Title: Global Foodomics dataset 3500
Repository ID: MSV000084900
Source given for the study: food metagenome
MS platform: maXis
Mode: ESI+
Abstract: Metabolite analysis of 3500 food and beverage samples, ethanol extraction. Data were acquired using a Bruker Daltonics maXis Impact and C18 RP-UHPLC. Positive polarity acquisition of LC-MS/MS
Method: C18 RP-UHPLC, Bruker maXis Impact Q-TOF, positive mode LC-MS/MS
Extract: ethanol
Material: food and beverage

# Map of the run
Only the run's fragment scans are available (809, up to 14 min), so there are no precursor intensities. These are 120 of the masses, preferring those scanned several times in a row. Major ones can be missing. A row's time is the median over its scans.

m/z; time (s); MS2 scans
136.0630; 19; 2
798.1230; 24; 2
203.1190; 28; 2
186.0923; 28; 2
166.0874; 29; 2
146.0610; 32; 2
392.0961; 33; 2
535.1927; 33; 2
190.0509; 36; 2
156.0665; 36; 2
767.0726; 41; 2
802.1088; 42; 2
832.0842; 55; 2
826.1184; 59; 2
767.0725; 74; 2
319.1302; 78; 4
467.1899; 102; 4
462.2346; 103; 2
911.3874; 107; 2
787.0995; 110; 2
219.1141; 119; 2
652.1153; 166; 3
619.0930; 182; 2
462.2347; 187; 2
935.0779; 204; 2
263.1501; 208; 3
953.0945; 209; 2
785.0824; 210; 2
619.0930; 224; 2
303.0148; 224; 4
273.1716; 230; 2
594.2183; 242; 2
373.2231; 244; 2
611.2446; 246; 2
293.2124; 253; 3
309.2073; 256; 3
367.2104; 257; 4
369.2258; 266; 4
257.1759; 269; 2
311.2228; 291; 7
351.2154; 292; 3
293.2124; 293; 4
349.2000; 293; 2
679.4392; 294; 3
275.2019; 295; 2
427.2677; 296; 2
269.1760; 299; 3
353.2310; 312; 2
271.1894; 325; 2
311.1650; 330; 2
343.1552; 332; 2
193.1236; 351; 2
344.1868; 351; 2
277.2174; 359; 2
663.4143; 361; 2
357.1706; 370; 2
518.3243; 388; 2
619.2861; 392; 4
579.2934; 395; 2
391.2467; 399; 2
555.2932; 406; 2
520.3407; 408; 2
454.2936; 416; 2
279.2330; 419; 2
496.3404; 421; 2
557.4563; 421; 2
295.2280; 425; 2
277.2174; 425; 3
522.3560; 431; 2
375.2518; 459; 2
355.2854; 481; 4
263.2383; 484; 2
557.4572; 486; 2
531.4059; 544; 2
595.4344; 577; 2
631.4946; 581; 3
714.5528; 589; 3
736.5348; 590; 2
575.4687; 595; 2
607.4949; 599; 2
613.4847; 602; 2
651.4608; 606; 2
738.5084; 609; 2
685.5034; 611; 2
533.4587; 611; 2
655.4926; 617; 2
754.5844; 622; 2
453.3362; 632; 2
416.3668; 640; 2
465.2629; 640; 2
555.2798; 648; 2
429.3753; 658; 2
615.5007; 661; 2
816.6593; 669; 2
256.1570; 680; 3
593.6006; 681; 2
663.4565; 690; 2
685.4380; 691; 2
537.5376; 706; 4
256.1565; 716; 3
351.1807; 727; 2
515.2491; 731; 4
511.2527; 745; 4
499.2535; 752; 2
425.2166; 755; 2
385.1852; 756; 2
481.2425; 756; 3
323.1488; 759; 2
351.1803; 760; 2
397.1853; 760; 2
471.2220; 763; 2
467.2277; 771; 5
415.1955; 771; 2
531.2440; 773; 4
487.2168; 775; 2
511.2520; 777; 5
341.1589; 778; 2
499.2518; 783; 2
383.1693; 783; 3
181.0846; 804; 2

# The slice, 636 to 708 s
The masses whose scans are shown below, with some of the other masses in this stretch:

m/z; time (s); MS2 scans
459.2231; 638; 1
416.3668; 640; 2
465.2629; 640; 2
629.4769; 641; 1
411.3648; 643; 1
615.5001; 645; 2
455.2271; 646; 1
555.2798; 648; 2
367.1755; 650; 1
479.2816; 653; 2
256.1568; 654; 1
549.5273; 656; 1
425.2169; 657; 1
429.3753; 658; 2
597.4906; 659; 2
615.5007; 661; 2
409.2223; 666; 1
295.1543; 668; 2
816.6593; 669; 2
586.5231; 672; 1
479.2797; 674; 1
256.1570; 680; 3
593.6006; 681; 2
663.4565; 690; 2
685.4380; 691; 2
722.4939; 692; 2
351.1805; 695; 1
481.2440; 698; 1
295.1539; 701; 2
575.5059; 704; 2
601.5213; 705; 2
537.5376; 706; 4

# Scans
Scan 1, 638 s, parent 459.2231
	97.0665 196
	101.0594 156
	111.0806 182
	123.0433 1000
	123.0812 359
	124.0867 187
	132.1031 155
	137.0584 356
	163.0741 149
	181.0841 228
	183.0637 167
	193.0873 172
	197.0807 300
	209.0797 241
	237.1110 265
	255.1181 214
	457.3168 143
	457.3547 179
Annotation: Best ion formula, uncertain: C20H36NaO10+. This ion alone may not settle the call. Estimated probability 0.82.
Fragment ions: 97.0665 C6H9O+; 111.0806 C7H11O+; 123.0433 C5H8NaO2+; 137.0584 C6H10NaO2+; 163.0741 C8H12NaO2+; 181.0841 C8H14NaO3+; 183.0637 C7H12NaO4+; 193.0873 C11H13O3+; 197.0807 C8H14NaO4+; 209.0797 C9H14NaO4+; 237.1110 C11H18NaO4+

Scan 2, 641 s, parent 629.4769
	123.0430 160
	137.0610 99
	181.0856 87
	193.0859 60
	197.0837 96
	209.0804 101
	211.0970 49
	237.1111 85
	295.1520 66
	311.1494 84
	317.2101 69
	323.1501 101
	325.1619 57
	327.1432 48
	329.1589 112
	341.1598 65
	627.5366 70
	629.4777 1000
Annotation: Best ion formula, uncertain: C37H66NaO6+.
Fragment ions: 123.0430 C5H8NaO2+; 137.0610 C8H9O2+; 181.0856 C8H14NaO3+; 193.0859 C9H14NaO3+; 197.0837 C10H13O4+; 209.0804 C9H14NaO4+; 237.1111 C11H18NaO4+; 311.1494 C14H24NaO6+; 317.2101 C18H30NaO3+; 629.4777 precursor

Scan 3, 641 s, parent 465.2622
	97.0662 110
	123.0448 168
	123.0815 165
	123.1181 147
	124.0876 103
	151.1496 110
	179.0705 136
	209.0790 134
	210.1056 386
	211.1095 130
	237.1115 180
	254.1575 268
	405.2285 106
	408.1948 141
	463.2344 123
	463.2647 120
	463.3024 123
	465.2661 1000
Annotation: By mass alone: 151.1496 C11H19+, 124.0876 C6H10N3+, 123.1181 C9H15+, 97.0662 C6H9O+.

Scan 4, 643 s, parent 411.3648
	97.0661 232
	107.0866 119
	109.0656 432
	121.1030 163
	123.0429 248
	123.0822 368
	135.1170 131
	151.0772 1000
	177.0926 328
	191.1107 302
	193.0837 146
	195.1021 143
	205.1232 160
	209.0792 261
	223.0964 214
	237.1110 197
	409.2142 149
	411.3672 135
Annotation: Best ion formula, uncertain: C29H47O+. This ion alone may not settle the call. Much of the strong signal is not assigned to this ion.

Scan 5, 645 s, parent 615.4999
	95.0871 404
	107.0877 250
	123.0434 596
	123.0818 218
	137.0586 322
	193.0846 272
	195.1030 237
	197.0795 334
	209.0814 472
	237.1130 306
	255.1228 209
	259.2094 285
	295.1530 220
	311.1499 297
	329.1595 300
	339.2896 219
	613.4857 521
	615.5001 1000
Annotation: Best ion formula, uncertain: C39H67O5+. This scan alone may not settle the call.

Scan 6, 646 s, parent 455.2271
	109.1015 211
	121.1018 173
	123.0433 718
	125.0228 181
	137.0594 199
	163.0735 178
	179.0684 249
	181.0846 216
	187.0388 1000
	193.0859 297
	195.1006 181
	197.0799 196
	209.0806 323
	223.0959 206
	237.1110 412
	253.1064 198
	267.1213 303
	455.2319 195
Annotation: Best ion formula, uncertain: C21H36NaO9+. The call may need more than this one scan. Estimated probability 0.57.
Fragment ions: 109.1015 C8H13+; 121.1018 C9H13+; 123.0433 C5H8NaO2+; 125.0228 C4H6NaO3+; 137.0594 C6H10NaO2+; 163.0735 C8H12NaO2+; 179.0684 C8H12NaO3+; 181.0846 C8H14NaO3+; 193.0859 C9H14NaO3+; 195.1006 C9H16NaO3+; 197.0799 C8H14NaO4+; 209.0806 C9H14NaO4+; 223.0959 C10H16NaO4+; 237.1110 C11H18NaO4+; 253.1064 C11H18NaO5+; 267.1213 C12H20NaO5+; 455.2319 precursor

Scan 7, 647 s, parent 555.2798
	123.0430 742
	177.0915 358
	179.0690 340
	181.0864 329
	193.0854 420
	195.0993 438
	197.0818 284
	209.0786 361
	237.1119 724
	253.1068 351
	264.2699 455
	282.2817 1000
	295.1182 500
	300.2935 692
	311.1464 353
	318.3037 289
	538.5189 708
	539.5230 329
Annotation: No annotation.

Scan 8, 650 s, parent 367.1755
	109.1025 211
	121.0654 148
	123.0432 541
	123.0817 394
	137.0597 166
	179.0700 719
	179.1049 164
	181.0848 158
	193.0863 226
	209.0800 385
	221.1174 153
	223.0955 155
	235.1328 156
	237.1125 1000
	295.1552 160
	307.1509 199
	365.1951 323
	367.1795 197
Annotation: Best ion formula, uncertain: C17H28NaO7+. The call may need more than this one scan. Estimated probability 0.66.
Fragment ions: 109.1025 C8H13+; 121.0654 C8H9O+; 123.0432 C5H8NaO2+; 179.0700 C8H12NaO3+; 179.1049 C9H16NaO2+; 181.0848 C8H14NaO3+; 209.0800 C9H14NaO4+; 221.1174 C11H18NaO3+; 223.0955 C10H16NaO4+; 235.1328 C12H20NaO3+; 237.1125 C11H18NaO4+; 367.1795 precursor

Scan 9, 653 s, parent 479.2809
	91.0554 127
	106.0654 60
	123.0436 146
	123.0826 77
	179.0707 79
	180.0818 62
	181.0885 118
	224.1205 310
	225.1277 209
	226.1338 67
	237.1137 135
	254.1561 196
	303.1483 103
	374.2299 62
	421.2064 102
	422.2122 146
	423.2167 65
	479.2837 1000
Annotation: By mass alone: 106.0654 C7H8N+, 91.0554 C7H7+.

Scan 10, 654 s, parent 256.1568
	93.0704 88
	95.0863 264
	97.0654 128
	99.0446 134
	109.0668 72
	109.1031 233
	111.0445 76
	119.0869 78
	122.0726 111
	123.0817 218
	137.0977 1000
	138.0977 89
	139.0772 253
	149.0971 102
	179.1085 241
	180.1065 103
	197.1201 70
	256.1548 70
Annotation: The ion is C13H22NO4+. Estimated probability 0.97.
Fragment ions: 93.0704 C7H9+; 95.0863 C7H11+; 97.0654 C6H9O+; 99.0446 C5H7O2+; 111.0445 C6H7O2+; 119.0869 C9H11+; 122.0726 C8H10O+•; 137.0977 C9H13O+; 139.0772 C8H11O2+; 149.0971 C10H13O+; 179.1085 C11H15O2+ (C2H7NO2 lost); 197.1201 C11H17O3+ (C2H5NO lost); 256.1548 precursor

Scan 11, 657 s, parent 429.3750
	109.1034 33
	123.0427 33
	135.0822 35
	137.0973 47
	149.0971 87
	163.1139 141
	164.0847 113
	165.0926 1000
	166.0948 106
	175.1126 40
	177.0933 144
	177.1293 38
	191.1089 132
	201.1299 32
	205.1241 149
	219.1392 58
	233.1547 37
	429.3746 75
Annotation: C29H49O2+; most likely C29H48O2 as [M+H]+. No structure assigned. Estimated probability 0.73. Likely class: Prenol lipids.
Fragment ions: 137.0973 C9H13O+; 149.0971 C10H13O+; 163.1139 C11H15O+; 164.0847 C10H12O2+•; 165.0926 C10H13O2+; 175.1126 C12H15O+; 177.0933 C11H13O2+; 191.1089 C12H15O2+; 205.1241 C13H17O2+; 219.1392 C14H19O2+; 429.3746 precursor

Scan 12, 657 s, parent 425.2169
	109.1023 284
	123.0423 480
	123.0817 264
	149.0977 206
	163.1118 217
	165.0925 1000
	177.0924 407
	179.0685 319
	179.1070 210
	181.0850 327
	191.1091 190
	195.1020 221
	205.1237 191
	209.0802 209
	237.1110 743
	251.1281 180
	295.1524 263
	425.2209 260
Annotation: C20H34NaO8+; most likely C20H34O8 as [M+Na]+. No structure assigned. This scan alone may not settle the call. Estimated probability 0.75.
Fragment ions: 109.1023 C8H13+; 123.0423 C5H8NaO2+; 149.0977 C10H13O+; 165.0925 C10H13O2+; 177.0924 C11H13O2+; 179.0685 C8H12NaO3+; 179.1070 C11H15O2+; 181.0850 C8H14NaO3+; 191.1091 C12H15O2+; 205.1237 C13H17O2+; 209.0802 C9H14NaO4+; 237.1110 C11H18NaO4+; 251.1281 C12H20NaO4+; 295.1524 C14H24NaO5+; 425.2209 precursor

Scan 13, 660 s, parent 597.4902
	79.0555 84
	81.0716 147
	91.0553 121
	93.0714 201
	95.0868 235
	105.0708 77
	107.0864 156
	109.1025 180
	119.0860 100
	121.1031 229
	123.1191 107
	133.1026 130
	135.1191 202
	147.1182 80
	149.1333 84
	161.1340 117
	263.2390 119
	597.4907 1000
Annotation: Best ion formula, uncertain: C39H65O4+.
Fragment ions: 79.0555 C6H7+; 81.0716 C6H9+; 91.0553 C7H7+; 93.0714 C7H9+; 95.0868 C7H11+; 105.0708 C8H9+; 107.0864 C8H11+; 109.1025 C8H13+; 119.0860 C9H11+; 121.1031 C9H13+; 133.1026 C10H13+; 147.1182 C11H15+; 149.1333 C11H17+; 161.1340 C12H17+; 263.2390 C18H31O+; 597.4907 precursor

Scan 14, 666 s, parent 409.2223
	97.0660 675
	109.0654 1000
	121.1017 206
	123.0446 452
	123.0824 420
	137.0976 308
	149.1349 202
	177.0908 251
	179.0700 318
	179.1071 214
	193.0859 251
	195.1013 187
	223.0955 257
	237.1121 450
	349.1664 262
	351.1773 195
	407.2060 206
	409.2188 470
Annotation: By mass alone: 137.0976 C9H13O+, 121.1017 C9H13+, 97.0660 C6H9O+.

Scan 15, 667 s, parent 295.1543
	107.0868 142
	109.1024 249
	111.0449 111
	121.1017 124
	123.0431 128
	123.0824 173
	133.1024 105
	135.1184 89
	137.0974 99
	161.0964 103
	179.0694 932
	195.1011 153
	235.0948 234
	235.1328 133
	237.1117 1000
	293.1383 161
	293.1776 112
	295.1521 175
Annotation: Best ion formula, uncertain: C14H24NaO5+. This scan alone may not settle the call. Estimated probability 0.64.
Fragment ions: 107.0868 C8H11+; 109.1024 C8H13+; 111.0449 C6H7O2+; 121.1017 C9H13+; 123.0431 C5H8NaO2+; 133.1024 C10H13+; 135.1184 C10H15+; 137.0974 C9H13O+; 161.0964 C11H13O+; 179.0694 C8H12NaO3+; 195.1011 C9H16NaO3+; 235.0948 C11H16NaO4+ (C3H8O lost); 235.1328 C12H20NaO3+ (C2H4O2 lost); 237.1117 C11H18NaO4+ (C3H6O lost); 295.1521 precursor

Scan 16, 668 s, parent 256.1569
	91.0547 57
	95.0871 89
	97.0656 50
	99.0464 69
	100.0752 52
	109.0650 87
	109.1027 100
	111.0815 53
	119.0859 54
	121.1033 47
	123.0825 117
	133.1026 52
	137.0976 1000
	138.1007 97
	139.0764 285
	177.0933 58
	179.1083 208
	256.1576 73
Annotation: The ion is C13H22NO4+. Estimated probability 0.97.
Fragment ions: 91.0547 C7H7+; 95.0871 C7H11+; 97.0656 C6H9O+; 109.0650 C7H9O+; 109.1027 C8H13+; 111.0815 C7H11O+; 119.0859 C9H11+; 133.1026 C10H13+; 137.0976 C9H13O+; 139.0764 C8H11O2+; 177.0933 C11H13O2+; 179.1083 C11H15O2+ (C2H7NO2 lost); 256.1576 precursor

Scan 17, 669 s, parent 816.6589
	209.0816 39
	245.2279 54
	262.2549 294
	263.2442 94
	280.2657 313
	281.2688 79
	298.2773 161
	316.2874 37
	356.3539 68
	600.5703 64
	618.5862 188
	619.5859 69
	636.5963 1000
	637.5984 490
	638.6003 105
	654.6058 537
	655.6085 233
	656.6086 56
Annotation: A weak lead: HexCer 40:1;O4, C46H89NO10, [M+H]+. Estimated probability 0.66.
Fragment ions: 245.2279 C18H29+; 262.2549 C18H32N+; 280.2657 C18H34NO+; 298.2773 C18H36NO2+; 356.3539 C22H46NO2+; 618.5862 C40H76NO3+; 619.5859 C44H75O+; 636.5963 C40H78NO4+; 654.6058 C40H80NO5+

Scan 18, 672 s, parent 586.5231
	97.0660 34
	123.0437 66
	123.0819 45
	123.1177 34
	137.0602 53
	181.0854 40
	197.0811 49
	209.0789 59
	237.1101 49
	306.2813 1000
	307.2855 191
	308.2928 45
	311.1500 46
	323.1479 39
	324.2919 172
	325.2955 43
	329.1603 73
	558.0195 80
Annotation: Best ion formula, uncertain: C38H68NO3+. Estimated probability 0.71.
Ranked candidates for C38H67NO3 [M+H]+: 14% CCCCCC=CCC=CCCCCCCCC(=O)NCCOC(=O)CCCCCCCC=CCC=CCCCCC (in silico); 11% CCCCCC=CCC=CCCCCCCCC(=O)N(CCO)C(=O)CCCCCCCC=CCC=CCCCCC; 75% other
Fragment ions: 137.0602 C8H9O2+; 306.2813 C20H36NO+; 324.2919 C20H38NO2+

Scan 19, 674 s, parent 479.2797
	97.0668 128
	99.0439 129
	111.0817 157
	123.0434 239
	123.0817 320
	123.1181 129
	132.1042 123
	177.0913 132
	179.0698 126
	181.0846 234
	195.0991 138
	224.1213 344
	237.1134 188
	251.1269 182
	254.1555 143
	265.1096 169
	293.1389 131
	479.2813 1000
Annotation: By mass alone: 123.1181 C9H15+, 111.0817 C7H11O+.

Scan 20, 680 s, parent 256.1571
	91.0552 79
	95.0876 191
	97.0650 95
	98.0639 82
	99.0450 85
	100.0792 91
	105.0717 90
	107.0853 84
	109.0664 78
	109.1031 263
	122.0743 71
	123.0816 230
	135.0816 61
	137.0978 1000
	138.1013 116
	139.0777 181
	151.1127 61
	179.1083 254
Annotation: The ion is C13H22NO4+. Estimated probability 0.97.
Fragment ions: 91.0552 C7H7+; 97.0650 C6H9O+; 99.0450 C5H7O2+; 105.0717 C8H9+; 109.0664 C7H9O+; 109.1031 C8H13+; 135.0816 C9H11O+; 137.0978 C9H13O+; 151.1127 C10H15O+; 179.1083 C11H15O2+ (C2H7NO2 lost)

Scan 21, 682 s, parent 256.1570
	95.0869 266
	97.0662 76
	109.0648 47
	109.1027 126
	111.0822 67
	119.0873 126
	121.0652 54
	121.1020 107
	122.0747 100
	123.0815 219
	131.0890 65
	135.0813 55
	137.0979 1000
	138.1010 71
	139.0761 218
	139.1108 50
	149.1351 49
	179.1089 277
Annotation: The ion is C13H22NO4+. Estimated probability 0.97.
Fragment ions: 95.0869 C7H11+; 97.0662 C6H9O+; 109.0648 C7H9O+; 109.1027 C8H13+; 111.0822 C7H11O+; 119.0873 C9H11+; 121.0652 C8H9O+; 121.1020 C9H13+; 135.0813 C9H11O+; 137.0979 C9H13O+; 139.0761 C8H11O2+; 179.1089 C11H15O2+ (C2H7NO2 lost)

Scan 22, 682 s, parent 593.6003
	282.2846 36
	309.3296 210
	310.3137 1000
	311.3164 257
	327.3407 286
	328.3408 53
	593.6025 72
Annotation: Likely CCCCCCCCCCCCCCCCCC(=O)NCCNC(=O)CCCCCCCCCCCCCCCCC or a close isomer (C38H76N2O2, [M+H]+). Estimated probability 0.74. Likely class: Fatty Acyls.
Fragment ions: 309.3296 C20H41N2+; 310.3137 C20H40NO+; 327.3407 C20H43N2O+; 593.6025 precursor

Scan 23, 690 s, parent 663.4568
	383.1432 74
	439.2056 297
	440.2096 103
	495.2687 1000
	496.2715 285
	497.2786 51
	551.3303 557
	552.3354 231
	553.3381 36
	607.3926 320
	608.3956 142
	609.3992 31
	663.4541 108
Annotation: Level 2: Tris(2,4-di-tert-butylphenyl)phosphate | C42H63O4P | [M+H]+ | CC(C)(C)c1ccc(OP(=O)(Oc2ccc(C(C)(C)C)cc2C(C)(C)C)Oc2ccc(C(C)(C)C)cc2C(C)(C)C)c(C(C)(C)C)c1. (Organic acids and derivatives > Organic phosphoric acids and derivatives).
Fragment ions: 383.1432 C22H24O4P+; 439.2056 C26H32O4P+; 495.2687 C30H40O4P+; 551.3303 C34H48O4P+; 607.3926 C38H56O4P+ (C4H8 lost); 663.4541 precursor

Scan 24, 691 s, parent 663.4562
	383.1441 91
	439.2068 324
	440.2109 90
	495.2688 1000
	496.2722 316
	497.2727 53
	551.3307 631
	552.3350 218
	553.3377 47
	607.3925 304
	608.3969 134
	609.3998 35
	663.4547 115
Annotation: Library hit: Tris(2,4-di-tert-butylphenyl)phosphate; C42H63O4P; [M+H]+; CC(C)(C)c1ccc(OP(=O)(Oc2ccc(C(C)(C)C)cc2C(C)(C)C)Oc2ccc(C(C)(C)C)cc2C(C)(C)C)c(C(C)(C)C)c1. Belongs to Organic acids and derivatives > Organic phosphoric acids and derivatives.
Fragment ions: 383.1441 C22H24O4P+; 439.2068 C26H32O4P+; 495.2688 C30H40O4P+; 551.3307 C34H48O4P+; 607.3925 C38H56O4P+ (C4H8 lost); 663.4547 precursor

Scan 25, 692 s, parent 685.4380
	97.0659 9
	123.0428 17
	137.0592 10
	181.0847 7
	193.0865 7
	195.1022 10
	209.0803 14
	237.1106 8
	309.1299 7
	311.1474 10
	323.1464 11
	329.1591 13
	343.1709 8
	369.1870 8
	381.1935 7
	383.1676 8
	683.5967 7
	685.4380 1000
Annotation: Appears at about the same time as scan 23, and the two masses fit one molecule, C42H63O4P, as [M+H]+ there and [M+Na]+ here. So this ion is probably C42H63NaO4P+.

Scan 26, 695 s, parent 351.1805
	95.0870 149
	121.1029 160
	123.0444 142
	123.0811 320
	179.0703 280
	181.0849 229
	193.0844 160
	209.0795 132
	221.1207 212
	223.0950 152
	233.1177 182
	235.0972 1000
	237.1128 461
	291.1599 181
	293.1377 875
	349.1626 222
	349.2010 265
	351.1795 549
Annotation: C17H28NaO6+; most likely C17H28O6 as [M+Na]+. No structure assigned. Estimated probability 0.71.
Fragment ions: 95.0870 C7H11+; 121.1029 C9H13+; 123.0444 C7H7O2+; 179.0703 C8H12NaO3+; 181.0849 C8H14NaO3+; 193.0844 C9H14NaO3+; 209.0795 C9H14NaO4+; 223.0950 C10H16NaO4+; 235.0972 C11H16NaO4+; 291.1599 C15H24NaO4+ (C2H4O2 lost); 293.1377 C14H22NaO5+ (C3H6O lost); 351.1795 precursor

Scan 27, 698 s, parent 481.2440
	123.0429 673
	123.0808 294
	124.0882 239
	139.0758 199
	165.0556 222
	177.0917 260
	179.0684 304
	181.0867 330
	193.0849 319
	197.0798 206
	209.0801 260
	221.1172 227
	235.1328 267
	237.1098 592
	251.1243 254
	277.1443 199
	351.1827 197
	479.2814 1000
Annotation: No confident match or formula.

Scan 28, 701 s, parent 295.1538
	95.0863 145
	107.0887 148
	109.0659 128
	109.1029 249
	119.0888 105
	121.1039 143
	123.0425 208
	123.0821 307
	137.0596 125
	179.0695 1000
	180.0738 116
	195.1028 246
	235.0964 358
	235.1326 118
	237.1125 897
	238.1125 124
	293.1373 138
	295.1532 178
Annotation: Best ion formula, uncertain: C14H24NaO5+. This scan alone may not settle the call. Estimated probability 0.72.
Ranked candidates for C14H24O5 [M+Na]+: 10% 1,2-bis[(4S)-2,2-dimethyl-1,3-dioxolan-4-yl]but-3-en-2-ol, C=CC(O)(CC1COC(C)(C)O1)C1COC(C)(C)O1; 90% other
Fragment ions: 95.0863 C7H11+; 109.0659 C7H9O+; 109.1029 C8H13+; 123.0425 C5H8NaO2+; 179.0695 C8H12NaO3+; 195.1028 C11H15O3+; 235.0964 C11H16NaO4+ (C3H8O lost); 235.1326 C12H20NaO3+ (C2H4O2 lost); 237.1125 C11H18NaO4+ (C3H6O lost); 295.1532 precursor

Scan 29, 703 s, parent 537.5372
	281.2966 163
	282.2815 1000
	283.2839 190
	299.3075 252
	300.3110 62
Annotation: Tentatively N-[2-(hexadecanoylamino)ethyl]hexadecanamide, CCCCCCCCCCCCCCCC(=O)NCCNC(=O)CCCCCCCCCCCCCCC or a related isomer (C34H68N2O2, [M+H]+). Estimated probability 0.68. Likely class: Fatty Acyls.
Fragment ions: 281.2966 C18H37N2+; 282.2815 C18H36NO+; 299.3075 C18H39N2O+

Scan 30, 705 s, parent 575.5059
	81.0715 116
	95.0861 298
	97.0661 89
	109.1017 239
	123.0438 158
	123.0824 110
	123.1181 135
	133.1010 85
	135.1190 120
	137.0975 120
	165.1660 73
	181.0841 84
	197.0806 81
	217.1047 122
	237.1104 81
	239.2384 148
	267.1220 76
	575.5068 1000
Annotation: Best ion formula, uncertain: C37H67O4+. This scan alone may not settle the call. Estimated probability 0.85.
Fragment ions: 81.0715 C6H9+; 95.0861 C7H11+; 97.0661 C6H9O+; 109.1017 C8H13+; 123.1181 C9H15+; 137.0975 C9H13O+; 165.1660 C12H21+; 239.2384 C16H31O+; 575.5068 precursor

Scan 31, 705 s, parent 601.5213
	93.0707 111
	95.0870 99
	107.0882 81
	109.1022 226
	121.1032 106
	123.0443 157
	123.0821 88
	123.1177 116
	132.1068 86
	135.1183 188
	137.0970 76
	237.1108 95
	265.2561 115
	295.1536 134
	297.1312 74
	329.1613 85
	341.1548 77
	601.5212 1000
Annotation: Best ion formula, uncertain: C39H69O4+. Estimated probability 0.76.
Fragment ions: 93.0707 C7H9+; 95.0870 C7H11+; 109.1022 C8H13+; 121.1032 C9H13+; 123.0443 C7H7O2+; 123.1177 C9H15+; 135.1183 C10H15+; 137.0970 C9H13O+; 265.2561 C18H33O+; 601.5212 precursor

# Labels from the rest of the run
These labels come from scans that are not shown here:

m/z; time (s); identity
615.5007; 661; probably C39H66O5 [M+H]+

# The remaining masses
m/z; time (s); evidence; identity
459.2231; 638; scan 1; tentatively C20H36NaO10+
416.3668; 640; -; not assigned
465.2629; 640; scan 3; not assigned
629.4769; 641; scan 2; tentatively C37H66NaO6+
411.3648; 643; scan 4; tentatively C29H47O+ (the spectrum may be mixed)
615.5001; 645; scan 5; tentatively C39H67O5+
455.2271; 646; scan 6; tentatively C21H36NaO9+
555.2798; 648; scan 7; not assigned
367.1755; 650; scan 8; tentatively C17H28NaO7+
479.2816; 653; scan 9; not assigned
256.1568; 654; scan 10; C13H22NO4+
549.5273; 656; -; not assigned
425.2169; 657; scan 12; probably C20H34O8 [M+Na]+
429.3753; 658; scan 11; probably C29H48O2 [M+H]+
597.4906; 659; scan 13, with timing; probably [M+H-H2O]+ of the molecule that gives 615.5007 (C39H66O5)
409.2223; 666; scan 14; not assigned
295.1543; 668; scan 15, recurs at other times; tentatively C14H24NaO5+ (perhaps background, or a peak's tail)
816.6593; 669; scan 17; tentatively HexCer 40:1;O4, C46H89NO10 [M+H]+
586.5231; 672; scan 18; tentatively C38H68NO3+
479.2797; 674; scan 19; not assigned
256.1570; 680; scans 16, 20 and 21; C13H22NO4+
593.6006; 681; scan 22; likely CCCCCCCCCCCCCCCCCC(=O)NCCNC(=O)CCCCCCCCCCCCCCCCC or an isomer, C38H76N2O2 [M+H]+, usually a lab contaminant
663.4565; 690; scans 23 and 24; putatively Tris(2,4-di-tert-butylphenyl)phosphate, C42H63O4P [M+H]+, usually a lab contaminant
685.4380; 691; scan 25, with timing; probably [M+Na]+ of the molecule that gives 663.4565 (putatively Tris(2,4-di-tert-butylphenyl)phosphate), usually a lab contaminant
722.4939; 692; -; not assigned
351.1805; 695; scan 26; probably C17H28O6 [M+Na]+
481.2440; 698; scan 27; not assigned
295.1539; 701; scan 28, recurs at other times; tentatively C14H24NaO5+ (perhaps background, or a peak's tail)
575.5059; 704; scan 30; tentatively C37H67O4+
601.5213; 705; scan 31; tentatively C39H69O4+
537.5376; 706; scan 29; tentatively N-[2-(hexadecanoylamino)ethyl]hexadecanamide or an isomer, C34H68N2O2 [M+H]+, usually a lab contaminant

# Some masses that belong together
- At 661 s, 2 masses probably come from one molecule, C39H66O5: 615.5007 [M+H]+ and 597.4906 [M+H-H2O]+.
- At 690 s, 2 masses probably come from one molecule, putatively Tris(2,4-di-tert-butylphenyl)phosphate (C42H63O4P), usually a lab contaminant: 663.4565 [M+H]+ and 685.4380 [M+Na]+.